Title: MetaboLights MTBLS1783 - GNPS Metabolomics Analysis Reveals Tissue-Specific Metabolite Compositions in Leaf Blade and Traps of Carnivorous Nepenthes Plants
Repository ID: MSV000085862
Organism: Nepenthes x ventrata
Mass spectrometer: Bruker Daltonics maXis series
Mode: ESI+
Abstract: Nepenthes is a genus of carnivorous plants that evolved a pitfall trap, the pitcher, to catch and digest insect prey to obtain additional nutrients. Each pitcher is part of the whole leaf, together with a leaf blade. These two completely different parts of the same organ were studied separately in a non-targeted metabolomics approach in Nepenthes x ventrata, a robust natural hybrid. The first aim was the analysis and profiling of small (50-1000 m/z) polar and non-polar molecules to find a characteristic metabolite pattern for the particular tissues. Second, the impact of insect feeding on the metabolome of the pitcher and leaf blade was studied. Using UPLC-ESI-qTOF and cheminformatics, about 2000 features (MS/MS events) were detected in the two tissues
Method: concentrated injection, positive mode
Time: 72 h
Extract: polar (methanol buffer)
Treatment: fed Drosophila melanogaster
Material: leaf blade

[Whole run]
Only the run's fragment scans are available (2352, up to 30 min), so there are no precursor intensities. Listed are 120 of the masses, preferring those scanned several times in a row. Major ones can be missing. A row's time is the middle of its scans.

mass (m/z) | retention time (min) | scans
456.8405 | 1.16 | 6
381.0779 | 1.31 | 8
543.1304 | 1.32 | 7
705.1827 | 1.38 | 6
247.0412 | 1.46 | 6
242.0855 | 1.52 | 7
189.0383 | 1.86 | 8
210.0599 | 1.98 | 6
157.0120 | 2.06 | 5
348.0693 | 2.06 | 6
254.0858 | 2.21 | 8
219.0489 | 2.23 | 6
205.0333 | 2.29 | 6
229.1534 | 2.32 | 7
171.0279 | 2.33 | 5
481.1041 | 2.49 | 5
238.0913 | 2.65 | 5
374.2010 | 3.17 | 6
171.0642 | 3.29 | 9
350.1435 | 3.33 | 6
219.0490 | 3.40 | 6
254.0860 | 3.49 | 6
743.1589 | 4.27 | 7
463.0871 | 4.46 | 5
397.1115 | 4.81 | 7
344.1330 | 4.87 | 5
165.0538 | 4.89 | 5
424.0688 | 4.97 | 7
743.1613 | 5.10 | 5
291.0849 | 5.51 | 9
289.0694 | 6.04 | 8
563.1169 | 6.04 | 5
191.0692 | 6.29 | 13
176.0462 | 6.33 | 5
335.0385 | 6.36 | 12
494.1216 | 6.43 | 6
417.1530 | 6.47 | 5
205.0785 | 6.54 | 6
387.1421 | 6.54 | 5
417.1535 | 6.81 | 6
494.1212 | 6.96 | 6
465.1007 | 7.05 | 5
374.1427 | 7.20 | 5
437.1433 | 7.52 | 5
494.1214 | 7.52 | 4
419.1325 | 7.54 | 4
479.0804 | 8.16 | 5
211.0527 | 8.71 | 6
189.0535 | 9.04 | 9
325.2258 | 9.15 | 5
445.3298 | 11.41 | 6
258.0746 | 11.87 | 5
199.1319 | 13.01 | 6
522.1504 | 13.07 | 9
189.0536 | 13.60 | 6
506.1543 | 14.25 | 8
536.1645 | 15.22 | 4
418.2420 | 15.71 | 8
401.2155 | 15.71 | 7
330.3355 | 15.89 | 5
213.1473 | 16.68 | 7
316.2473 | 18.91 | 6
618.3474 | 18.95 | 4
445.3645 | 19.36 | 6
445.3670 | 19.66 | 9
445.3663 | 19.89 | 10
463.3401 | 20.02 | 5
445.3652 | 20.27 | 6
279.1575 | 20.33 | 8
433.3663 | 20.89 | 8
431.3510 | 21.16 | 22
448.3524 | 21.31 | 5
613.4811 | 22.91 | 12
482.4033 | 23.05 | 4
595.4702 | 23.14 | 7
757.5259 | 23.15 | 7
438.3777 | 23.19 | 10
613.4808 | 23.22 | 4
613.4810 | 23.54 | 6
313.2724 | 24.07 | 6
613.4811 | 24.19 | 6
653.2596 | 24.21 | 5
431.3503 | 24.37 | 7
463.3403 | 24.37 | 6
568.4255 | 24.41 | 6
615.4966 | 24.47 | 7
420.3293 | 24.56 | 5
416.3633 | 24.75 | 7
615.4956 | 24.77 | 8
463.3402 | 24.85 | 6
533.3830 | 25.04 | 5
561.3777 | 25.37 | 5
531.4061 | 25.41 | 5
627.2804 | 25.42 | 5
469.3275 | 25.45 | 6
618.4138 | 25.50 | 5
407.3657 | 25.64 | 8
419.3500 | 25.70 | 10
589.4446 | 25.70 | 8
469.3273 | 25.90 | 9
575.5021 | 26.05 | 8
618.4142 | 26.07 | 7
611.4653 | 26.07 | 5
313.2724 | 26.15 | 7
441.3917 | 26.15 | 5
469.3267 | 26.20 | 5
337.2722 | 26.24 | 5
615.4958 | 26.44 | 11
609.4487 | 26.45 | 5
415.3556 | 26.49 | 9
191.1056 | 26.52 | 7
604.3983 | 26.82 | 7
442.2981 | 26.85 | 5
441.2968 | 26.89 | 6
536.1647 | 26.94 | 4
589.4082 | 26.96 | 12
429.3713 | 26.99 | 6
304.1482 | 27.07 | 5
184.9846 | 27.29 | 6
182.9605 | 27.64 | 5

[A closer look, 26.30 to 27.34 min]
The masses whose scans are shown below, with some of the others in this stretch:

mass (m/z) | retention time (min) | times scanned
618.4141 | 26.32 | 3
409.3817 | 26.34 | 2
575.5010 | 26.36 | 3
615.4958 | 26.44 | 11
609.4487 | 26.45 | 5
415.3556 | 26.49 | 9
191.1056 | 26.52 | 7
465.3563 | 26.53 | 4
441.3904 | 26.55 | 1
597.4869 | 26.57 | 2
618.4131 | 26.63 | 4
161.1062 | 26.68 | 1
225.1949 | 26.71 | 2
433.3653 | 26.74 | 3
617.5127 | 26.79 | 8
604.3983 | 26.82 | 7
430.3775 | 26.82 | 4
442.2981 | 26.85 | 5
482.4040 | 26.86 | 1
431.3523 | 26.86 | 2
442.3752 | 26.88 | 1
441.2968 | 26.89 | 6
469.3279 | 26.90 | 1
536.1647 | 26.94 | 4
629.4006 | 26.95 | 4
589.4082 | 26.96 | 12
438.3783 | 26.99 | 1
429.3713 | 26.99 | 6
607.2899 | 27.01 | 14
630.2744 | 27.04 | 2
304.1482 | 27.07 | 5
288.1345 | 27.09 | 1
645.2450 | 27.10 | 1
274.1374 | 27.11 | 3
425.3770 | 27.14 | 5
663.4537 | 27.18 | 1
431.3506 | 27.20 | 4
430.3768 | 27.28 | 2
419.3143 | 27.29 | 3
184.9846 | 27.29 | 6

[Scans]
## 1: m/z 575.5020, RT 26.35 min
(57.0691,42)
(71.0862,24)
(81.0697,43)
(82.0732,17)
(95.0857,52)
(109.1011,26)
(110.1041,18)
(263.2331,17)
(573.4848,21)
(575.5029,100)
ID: Composition C37H67O4+; not identified further.

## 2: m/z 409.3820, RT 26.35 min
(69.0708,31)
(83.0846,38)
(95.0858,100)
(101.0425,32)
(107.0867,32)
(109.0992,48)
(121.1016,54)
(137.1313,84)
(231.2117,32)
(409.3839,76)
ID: Ion formula probably C30H49+.

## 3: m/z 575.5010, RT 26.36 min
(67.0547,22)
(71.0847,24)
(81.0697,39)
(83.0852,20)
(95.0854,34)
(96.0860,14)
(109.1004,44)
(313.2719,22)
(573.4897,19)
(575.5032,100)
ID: Likely formula C37H68O5 ([M+H-H2O]+, ion C37H67O4+). (p = 0.84). Class: Glycerolipids.
Peak assignments: 67.0547 C5H7+; 71.0847 C5H11+; 81.0697 C6H9+; 83.0852 C6H11+; 95.0854 C7H11+; 109.1004 C8H13+; 313.2719 C19H37O3+; 575.5032 C37H67O4+ precursor

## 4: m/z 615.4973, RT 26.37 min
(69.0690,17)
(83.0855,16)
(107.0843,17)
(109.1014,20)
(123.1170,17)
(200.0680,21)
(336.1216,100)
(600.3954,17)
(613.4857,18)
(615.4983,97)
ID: Composition C39H67O5+; not identified further. A better scan would help confirm this.

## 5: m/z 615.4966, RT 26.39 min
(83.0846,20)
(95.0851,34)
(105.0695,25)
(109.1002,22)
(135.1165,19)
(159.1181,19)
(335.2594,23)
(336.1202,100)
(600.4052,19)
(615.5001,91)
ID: Composition C39H67O5+; not identified further.

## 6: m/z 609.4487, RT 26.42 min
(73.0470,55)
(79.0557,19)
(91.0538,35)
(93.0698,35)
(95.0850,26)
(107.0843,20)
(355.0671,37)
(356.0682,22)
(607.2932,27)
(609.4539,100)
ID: Low-mass fragments fit 95.0850 C7H11+, 93.0698 C7H9+, 91.0538 C7H7+. Formula: undetermined. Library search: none.

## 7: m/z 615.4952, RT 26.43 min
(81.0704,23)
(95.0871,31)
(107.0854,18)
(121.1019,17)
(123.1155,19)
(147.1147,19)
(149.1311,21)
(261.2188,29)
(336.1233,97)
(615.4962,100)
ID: Ion formula probably C39H67O5+.

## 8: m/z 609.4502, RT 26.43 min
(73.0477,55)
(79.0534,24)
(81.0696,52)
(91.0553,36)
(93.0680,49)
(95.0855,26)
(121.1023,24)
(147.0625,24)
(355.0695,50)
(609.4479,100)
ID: Low-mass fragments fit 95.0855 C7H11+, 81.0696 C6H9+. Formula: undetermined. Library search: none.

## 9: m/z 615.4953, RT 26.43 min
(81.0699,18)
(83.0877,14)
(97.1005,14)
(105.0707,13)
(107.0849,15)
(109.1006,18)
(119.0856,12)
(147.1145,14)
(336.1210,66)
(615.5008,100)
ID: Ion formula probably C39H67O5+.

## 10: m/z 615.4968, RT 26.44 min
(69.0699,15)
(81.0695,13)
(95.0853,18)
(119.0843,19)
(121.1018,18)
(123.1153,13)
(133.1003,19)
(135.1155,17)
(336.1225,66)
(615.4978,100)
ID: Composition C39H67O5+; not identified further.

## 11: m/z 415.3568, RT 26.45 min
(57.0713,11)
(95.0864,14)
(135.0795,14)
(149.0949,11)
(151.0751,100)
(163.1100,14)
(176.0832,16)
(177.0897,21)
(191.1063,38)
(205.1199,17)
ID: Composition C28H47O2+; not identified further. A better scan would help confirm this. (p = 0.91).
Peak assignments: 135.0795 C9H11O+; 149.0949 C10H13O+; 151.0751 C9H11O2+; 176.0832 C11H12O2+•; 177.0897 C11H13O2+; 191.1063 C12H15O2+
Chance of each structure for C28H46O2 [M+H]+: dehydro-gamma-tocopherol, Cc1c(O)cc2c(c1C)OC(C)(CCCC(C)CCCC(C)CCCC(C)C)C=C2, p=0.11; CC(=CCCC1(C)CCc2cc(O)c(C)c(C)c2O1)CCCC(C)CCCC(C)C, p=0.10; CC(C)=CCCC(C)CCCC(C)CCCC1(C)CCc2cc(O)c(C)c(C)c2O1, p=0.09; CC(=CCCC(C)CCCC1(C)CCc2cc(O)c(C)c(C)c2O1)CCCC(C)C, p=0.07; CC(=CCCC(C)CCCC1(C)CCc2c(C)c(O)cc(C)c2O1)CCCC(C)C, p=0.05; none of these, p=0.58

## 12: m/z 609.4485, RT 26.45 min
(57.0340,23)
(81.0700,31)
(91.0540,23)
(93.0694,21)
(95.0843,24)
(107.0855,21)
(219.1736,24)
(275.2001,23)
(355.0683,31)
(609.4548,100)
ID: Low-mass fragments fit 107.0855 C8H11+, 93.0694 C7H9+, 91.0540 C7H7+, 81.0700 C6H9+, 57.0340 C3H5O+. Formula: undetermined. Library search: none.

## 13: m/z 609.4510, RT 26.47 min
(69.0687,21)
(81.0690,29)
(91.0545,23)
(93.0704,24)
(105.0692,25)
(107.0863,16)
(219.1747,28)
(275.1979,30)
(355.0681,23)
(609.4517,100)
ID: Low-mass fragments fit 105.0692 C8H9+, 91.0545 C7H7+. Formula: undetermined. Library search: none.

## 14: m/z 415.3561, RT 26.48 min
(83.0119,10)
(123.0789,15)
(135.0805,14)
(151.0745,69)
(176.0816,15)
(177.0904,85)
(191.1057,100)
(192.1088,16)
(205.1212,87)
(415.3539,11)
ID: Ion formula probably C28H47O2+. (p = 0.55).
Peak assignments: 83.0119 C4H3O2+; 135.0805 C9H11O+; 151.0745 C9H11O2+; 177.0904 C11H13O2+; 191.1057 C12H15O2+; 205.1212 C13H17O2+; 415.3539 C28H47O2+ precursor
Chance of each structure for C28H46O2 [M+H]+: CC(=CCC1=CC(=O)C(C)=C(C)C1=O)CCCC(C)CCCC(C)CCCC(C)C, p=0.15; CC(C)=CCCC(C)CCCC(C)CCCC1(C)CCc2cc(O)c(C)c(C)c2O1, p=0.08; none of these, p=0.77

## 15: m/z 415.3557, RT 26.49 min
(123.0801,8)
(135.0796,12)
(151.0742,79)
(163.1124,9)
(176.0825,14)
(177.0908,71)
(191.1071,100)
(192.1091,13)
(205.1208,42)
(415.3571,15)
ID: Ion formula probably C28H47O2+. (p = 0.55).
Peak assignments: 123.0801 C8H11O+; 135.0796 C9H11O+; 151.0742 C9H11O2+; 163.1124 C11H15O+; 176.0825 C11H12O2+•; 177.0908 C11H13O2+; 191.1071 C12H15O2+; 415.3571 C28H47O2+ precursor
Chance of each structure for C28H46O2 [M+H]+: CC(=CCC1=CC(=O)C(C)=C(C)C1=O)CCCC(C)CCCC(C)CCCC(C)C, p=0.15; CC(C)=CCCC(C)CCCC(C)CCCC1(C)CCc2cc(O)c(C)c(C)c2O1, p=0.08; none of these, p=0.77

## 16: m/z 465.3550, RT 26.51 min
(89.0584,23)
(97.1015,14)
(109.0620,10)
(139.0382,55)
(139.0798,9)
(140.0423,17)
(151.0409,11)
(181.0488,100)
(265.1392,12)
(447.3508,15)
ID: Composition C28H49O5+; not identified further. (p = 0.98).
Peak assignments: 97.1015 C7H13+; 139.0382 C7H7O3+; 181.0488 C9H9O4+

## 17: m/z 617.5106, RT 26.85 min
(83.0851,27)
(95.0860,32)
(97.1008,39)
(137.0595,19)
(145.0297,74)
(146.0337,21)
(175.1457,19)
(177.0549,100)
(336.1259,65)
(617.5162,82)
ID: Ion formula probably C39H69O5+.

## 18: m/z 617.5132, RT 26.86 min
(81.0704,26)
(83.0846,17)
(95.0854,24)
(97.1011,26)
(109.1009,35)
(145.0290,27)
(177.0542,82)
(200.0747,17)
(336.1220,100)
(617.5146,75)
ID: Composition C39H69O5+; not identified further. A better scan would help confirm this. (p = 0.93).
Peak assignments: 81.0704 C6H9+; 83.0846 C6H11+; 95.0854 C7H11+; 97.1011 C7H13+; 109.1009 C8H13+; 145.0290 C9H5O2+; 177.0542 C10H9O3+; 617.5146 C39H69O5+ precursor

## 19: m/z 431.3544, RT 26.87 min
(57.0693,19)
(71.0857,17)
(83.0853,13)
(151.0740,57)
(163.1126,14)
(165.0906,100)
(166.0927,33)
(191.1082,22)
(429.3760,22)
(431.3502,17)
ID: Low-mass fragments fit 83.0853 C6H11+, 71.0857 C5H11+, 57.0693 C4H9+. Formula: undetermined. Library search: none.

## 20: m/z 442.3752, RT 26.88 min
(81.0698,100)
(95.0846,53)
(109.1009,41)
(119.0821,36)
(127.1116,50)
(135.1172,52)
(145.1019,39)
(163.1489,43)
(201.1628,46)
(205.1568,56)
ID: Ion formula probably C30H49O2+. The selected precursor is its M+1 isotope peak.

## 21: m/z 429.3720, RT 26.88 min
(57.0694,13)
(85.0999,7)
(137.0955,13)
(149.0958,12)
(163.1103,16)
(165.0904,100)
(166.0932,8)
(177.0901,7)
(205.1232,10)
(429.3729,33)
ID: Ion formula probably C29H49O2+. (p = 0.60).
Peak assignments: 57.0694 C4H9+; 137.0955 C9H13O+; 149.0958 C10H13O+; 165.0904 C10H13O2+; 177.0901 C11H13O2+; 429.3729 C29H49O2+ precursor

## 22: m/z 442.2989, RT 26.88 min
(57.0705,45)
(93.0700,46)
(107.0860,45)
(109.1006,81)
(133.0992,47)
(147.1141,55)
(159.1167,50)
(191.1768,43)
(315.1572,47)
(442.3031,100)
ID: Low-mass fragments fit 159.1167 C12H15+, 109.1006 C8H13+, 93.0700 C7H9+. Formula: undetermined. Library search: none.

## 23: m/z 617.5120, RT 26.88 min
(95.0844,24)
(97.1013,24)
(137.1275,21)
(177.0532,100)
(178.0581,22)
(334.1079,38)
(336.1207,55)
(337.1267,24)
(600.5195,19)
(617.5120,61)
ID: Ion formula probably C39H69O5+. Much of the strong signal is not assigned to this ion.

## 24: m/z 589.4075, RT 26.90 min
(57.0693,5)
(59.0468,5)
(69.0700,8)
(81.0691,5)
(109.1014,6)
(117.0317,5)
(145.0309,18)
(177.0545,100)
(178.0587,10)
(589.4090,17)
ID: Ion formula probably C35H57O7+. A better scan would help confirm this. (p = 0.80).
Peak assignments: 57.0693 C4H9+; 69.0700 C5H9+; 81.0691 C6H9+; 109.1014 C8H13+; 177.0545 C10H9O3+; 589.4090 C35H57O7+ precursor

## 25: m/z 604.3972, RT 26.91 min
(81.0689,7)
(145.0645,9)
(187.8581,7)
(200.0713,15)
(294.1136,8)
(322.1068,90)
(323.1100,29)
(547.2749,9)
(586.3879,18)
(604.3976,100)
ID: Mass differences fit H2O to 586.3879. Formula: undetermined. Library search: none.

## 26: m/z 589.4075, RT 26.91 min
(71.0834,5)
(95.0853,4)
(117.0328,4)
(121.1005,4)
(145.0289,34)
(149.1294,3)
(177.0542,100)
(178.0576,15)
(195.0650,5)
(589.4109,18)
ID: Ion formula probably C35H57O7+. A better scan would help confirm this. (p = 0.80).
Peak assignments: 95.0853 C7H11+; 117.0328 C8H5O+; 121.1005 C9H13+; 145.0289 C9H5O2+; 177.0542 C10H9O3+; 195.0650 C10H11O4+; 589.4109 C35H57O7+ precursor

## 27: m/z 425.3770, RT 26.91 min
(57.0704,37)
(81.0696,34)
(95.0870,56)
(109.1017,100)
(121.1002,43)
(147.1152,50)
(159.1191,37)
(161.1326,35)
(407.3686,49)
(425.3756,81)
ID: Composition C30H49O+; not identified further.

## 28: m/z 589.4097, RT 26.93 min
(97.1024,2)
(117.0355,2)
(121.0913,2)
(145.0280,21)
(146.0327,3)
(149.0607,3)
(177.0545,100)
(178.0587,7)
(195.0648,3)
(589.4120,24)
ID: Ion formula probably C35H57O7+. (p = 0.80).
Peak assignments: 145.0280 C9H5O2+; 177.0545 C10H9O3+; 589.4120 C35H57O7+ precursor

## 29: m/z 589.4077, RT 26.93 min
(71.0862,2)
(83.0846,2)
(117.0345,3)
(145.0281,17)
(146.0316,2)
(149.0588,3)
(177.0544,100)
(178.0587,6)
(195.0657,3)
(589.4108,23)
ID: Ion formula probably C35H57O7+. (p = 0.80).
Peak assignments: 145.0281 C9H5O2+; 177.0544 C10H9O3+; 589.4108 C35H57O7+ precursor

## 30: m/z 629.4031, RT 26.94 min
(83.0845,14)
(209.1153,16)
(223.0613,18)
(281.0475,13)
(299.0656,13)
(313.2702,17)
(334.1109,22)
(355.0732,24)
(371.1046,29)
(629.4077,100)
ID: Formula: undetermined. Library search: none.

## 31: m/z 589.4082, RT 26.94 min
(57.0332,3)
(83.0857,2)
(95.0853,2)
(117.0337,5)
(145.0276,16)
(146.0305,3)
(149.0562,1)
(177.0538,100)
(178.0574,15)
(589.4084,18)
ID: Ion formula probably C35H57O7+. (p = 0.80).
Peak assignments: 117.0337 C8H5O+; 145.0276 C9H5O2+; 177.0538 C10H9O3+; 589.4084 C35H57O7+ precursor

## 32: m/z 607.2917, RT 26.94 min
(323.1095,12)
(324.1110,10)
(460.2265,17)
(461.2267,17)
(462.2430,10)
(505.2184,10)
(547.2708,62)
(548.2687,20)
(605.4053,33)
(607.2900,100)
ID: Ion formula probably C36H39N4O5+. A better scan would help confirm this.

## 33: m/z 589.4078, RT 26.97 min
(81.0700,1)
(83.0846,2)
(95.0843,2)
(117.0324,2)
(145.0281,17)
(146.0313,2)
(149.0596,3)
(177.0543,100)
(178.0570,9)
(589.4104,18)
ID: Ion formula probably C35H57O7+. (p = 0.80).
Peak assignments: 145.0281 C9H5O2+; 177.0543 C10H9O3+; 589.4104 C35H57O7+ precursor

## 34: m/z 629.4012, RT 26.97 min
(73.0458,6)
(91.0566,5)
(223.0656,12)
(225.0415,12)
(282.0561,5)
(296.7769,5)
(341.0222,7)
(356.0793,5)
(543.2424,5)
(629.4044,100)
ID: Formula: undetermined. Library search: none.

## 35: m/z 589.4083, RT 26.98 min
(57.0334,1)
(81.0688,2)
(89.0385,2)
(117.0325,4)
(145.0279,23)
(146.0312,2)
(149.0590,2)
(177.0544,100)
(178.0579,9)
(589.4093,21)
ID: Ion formula probably C35H57O7+. (p = 0.80).
Peak assignments: 145.0279 C9H5O2+; 177.0544 C10H9O3+; 589.4093 C35H57O7+ precursor

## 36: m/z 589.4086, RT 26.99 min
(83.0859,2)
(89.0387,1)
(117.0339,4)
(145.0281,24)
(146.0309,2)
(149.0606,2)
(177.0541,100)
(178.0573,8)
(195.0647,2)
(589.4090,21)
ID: Ion formula probably C35H57O7+. (p = 0.80).
Peak assignments: 145.0281 C9H5O2+; 177.0541 C10H9O3+; 589.4090 C35H57O7+ precursor

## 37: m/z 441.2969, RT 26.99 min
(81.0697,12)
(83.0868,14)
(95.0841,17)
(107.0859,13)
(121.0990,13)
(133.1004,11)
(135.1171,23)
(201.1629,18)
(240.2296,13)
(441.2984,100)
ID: Ion formula probably C26H42NaO4+. A better scan would help confirm this.

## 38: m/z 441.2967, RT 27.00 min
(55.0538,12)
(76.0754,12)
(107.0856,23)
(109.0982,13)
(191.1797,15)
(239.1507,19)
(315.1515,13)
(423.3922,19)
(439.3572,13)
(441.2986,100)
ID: Ion formula probably C26H42NaO4+. A better scan would help confirm this.

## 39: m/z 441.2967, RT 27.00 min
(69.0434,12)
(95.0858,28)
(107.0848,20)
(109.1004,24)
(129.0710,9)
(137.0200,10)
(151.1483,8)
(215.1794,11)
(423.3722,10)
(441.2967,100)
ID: Ion formula probably C26H42NaO4+. A better scan would help confirm this.

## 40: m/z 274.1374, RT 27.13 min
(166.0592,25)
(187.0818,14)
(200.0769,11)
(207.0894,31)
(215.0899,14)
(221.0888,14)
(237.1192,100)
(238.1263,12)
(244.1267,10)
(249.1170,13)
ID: Formula: undetermined. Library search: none.

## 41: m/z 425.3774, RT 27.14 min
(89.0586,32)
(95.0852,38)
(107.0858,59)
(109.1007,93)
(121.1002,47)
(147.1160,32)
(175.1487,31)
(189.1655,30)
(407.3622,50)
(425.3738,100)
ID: Low-mass fragments fit 147.1160 C11H15+, 109.1007 C8H13+, 107.0858 C8H11+, 95.0852 C7H11+. Formula: undetermined. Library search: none.

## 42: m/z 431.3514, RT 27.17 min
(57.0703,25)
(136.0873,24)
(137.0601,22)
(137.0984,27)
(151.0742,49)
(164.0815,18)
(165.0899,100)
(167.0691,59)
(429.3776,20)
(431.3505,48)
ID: Ion formula probably C28H47O3+. A better scan would help confirm this. (p = 0.89).
Peak assignments: 57.0703 C4H9+; 136.0873 C9H12O+•; 137.0601 C8H9O2+; 151.0742 C9H11O2+; 165.0899 C10H13O2+; 167.0691 C9H11O3+; 431.3505 C28H47O3+ precursor

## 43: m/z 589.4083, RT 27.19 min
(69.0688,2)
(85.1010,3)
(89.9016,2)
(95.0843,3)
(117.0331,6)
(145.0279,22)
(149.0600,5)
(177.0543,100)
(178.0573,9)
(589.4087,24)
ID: Ion formula probably C35H57O7+. (p = 0.80).
Peak assignments: 117.0331 C8H5O+; 145.0279 C9H5O2+; 149.0600 C9H9O2+; 177.0543 C10H9O3+; 589.4087 C35H57O7+ precursor

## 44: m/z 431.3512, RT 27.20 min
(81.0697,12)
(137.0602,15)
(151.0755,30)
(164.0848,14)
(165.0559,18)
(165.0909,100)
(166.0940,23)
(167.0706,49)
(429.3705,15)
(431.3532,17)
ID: Ion formula probably C28H47O3+. (p = 0.59).
Peak assignments: 81.0697 C6H9+; 137.0602 C8H9O2+; 151.0755 C9H11O2+; 165.0909 C10H13O2+; 167.0706 C9H11O3+; 431.3532 C28H47O3+ precursor

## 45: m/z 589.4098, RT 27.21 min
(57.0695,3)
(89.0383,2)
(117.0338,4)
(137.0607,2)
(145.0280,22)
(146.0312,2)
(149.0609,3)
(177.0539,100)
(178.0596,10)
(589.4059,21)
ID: Ion formula probably C35H57O7+. (p = 0.80).
Peak assignments: 145.0280 C9H5O2+; 177.0539 C10H9O3+; 589.4059 C35H57O7+ precursor

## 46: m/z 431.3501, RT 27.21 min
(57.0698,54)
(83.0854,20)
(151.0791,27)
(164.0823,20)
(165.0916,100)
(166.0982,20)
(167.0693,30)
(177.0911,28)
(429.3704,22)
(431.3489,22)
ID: Ion formula probably C28H47O3+. (p = 0.61).
Peak assignments: 57.0698 C4H9+; 83.0854 C6H11+; 164.0823 C10H12O2+•; 165.0916 C10H13O2+; 166.0982 C10H14O2+•; 167.0693 C9H11O3+; 177.0911 C11H13O2+; 431.3489 C28H47O3+ precursor

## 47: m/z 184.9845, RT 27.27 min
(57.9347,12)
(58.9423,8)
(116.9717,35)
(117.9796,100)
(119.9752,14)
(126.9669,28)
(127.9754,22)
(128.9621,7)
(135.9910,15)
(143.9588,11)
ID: Reads as inorganic or metal-containing ion. (p = 0.80)

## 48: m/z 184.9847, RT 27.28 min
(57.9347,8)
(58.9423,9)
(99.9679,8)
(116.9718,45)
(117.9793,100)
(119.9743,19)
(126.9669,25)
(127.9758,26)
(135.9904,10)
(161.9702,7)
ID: Reads as inorganic or metal-containing ion. (p = 0.80)

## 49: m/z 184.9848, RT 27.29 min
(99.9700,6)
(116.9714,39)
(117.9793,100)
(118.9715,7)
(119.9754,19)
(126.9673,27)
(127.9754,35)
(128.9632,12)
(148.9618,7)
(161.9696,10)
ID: Reads as inorganic or metal-containing ion. (p = 0.80)

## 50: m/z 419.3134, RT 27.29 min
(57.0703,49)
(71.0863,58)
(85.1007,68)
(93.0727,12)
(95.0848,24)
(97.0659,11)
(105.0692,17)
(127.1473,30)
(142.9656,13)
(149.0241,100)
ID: Likely formula C26H42O4 ([M+H]+, ion C26H43O4+). (p = 0.86). Class: Benzene and substituted derivatives.
Peak assignments: 57.0703 C4H9+; 71.0863 C5H11+; 85.1007 C6H13+; 95.0848 C7H11+; 105.0692 C8H9+; 127.1473 C9H19+
Chance of each structure for C26H42O4 [M+H]+: Maxacalcitol, C=C1C(=CC=C2CCCC3(C)C2CCC3C(C)OCCC(C)(C)O)CC(O)CC1O, p=0.26; Diisononyl phthalate, CC(C)CCCCCCOC(=O)c1ccccc1C(=O)OCCCCCCC(C)C, p=0.08; bis(4,5-dimethylheptyl) benzene-1,2-dicarboxylate, CCC(C)C(C)CCCOC(=O)c1ccccc1C(=O)OCCCC(C)C(C)CC, p=0.06; bis(4,6-dimethylheptyl) benzene-1,2-dicarboxylate, CC(C)CC(C)CCCOC(=O)c1ccccc1C(=O)OCCCC(C)CC(C)C, p=0.05; bis(4,5,5-trimethylhexyl) benzene-1,2-dicarboxylate, CC(CCCOC(=O)c1ccccc1C(=O)OCCCC(C)C(C)(C)C)C(C)(C)C, p=0.05; none of these, p=0.50

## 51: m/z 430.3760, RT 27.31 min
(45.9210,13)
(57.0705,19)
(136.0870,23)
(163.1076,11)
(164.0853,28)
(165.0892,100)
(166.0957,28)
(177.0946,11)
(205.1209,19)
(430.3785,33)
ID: Low-mass fragments fit 163.1076 C6H15N2O3+, 136.0870 C7H10N3+. Formula: undetermined. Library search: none.

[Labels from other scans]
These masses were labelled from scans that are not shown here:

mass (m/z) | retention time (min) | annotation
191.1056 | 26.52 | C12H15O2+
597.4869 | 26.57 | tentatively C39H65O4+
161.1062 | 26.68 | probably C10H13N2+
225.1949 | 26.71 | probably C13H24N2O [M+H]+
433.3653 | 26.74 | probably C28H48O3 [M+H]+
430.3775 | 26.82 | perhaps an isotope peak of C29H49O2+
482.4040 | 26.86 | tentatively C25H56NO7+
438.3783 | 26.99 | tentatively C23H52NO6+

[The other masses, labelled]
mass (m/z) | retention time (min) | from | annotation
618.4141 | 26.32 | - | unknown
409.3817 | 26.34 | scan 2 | tentatively C30H49+
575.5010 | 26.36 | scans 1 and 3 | probably C37H68O5 [M+H-H2O]+
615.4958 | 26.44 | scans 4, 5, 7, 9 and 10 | probably C39H67O5+
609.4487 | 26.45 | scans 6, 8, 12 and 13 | unknown
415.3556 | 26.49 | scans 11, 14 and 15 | probably C28H47O2+
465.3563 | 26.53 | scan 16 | C28H49O5+
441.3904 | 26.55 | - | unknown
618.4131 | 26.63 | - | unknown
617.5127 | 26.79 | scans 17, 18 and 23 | tentatively C39H69O5+
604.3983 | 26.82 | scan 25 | unknown
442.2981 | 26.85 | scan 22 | unknown
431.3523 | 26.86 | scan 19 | unknown
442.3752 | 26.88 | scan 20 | perhaps an isotope peak of C30H49O2+
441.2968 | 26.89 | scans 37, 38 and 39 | tentatively C26H42NaO4+
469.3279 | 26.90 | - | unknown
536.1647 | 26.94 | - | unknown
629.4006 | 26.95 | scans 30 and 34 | unknown
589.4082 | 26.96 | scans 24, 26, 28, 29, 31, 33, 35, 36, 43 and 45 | tentatively C35H57O7+
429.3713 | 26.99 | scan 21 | tentatively C29H49O2+
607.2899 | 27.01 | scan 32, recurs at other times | tentatively C36H39N4O5+ (perhaps background, or a peak's tail)
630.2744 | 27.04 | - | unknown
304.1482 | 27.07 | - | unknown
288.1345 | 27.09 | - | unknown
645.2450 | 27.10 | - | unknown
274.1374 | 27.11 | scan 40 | unknown
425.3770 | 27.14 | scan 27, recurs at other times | probably C30H49O+ (perhaps background, or a peak's tail)
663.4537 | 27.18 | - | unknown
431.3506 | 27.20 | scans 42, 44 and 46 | tentatively C28H47O3+
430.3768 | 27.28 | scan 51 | unknown
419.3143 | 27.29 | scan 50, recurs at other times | probably C26H42O4 [M+H]+ (perhaps background, or a peak's tail)
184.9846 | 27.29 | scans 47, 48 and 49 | probably an inorganic or metal-containing ion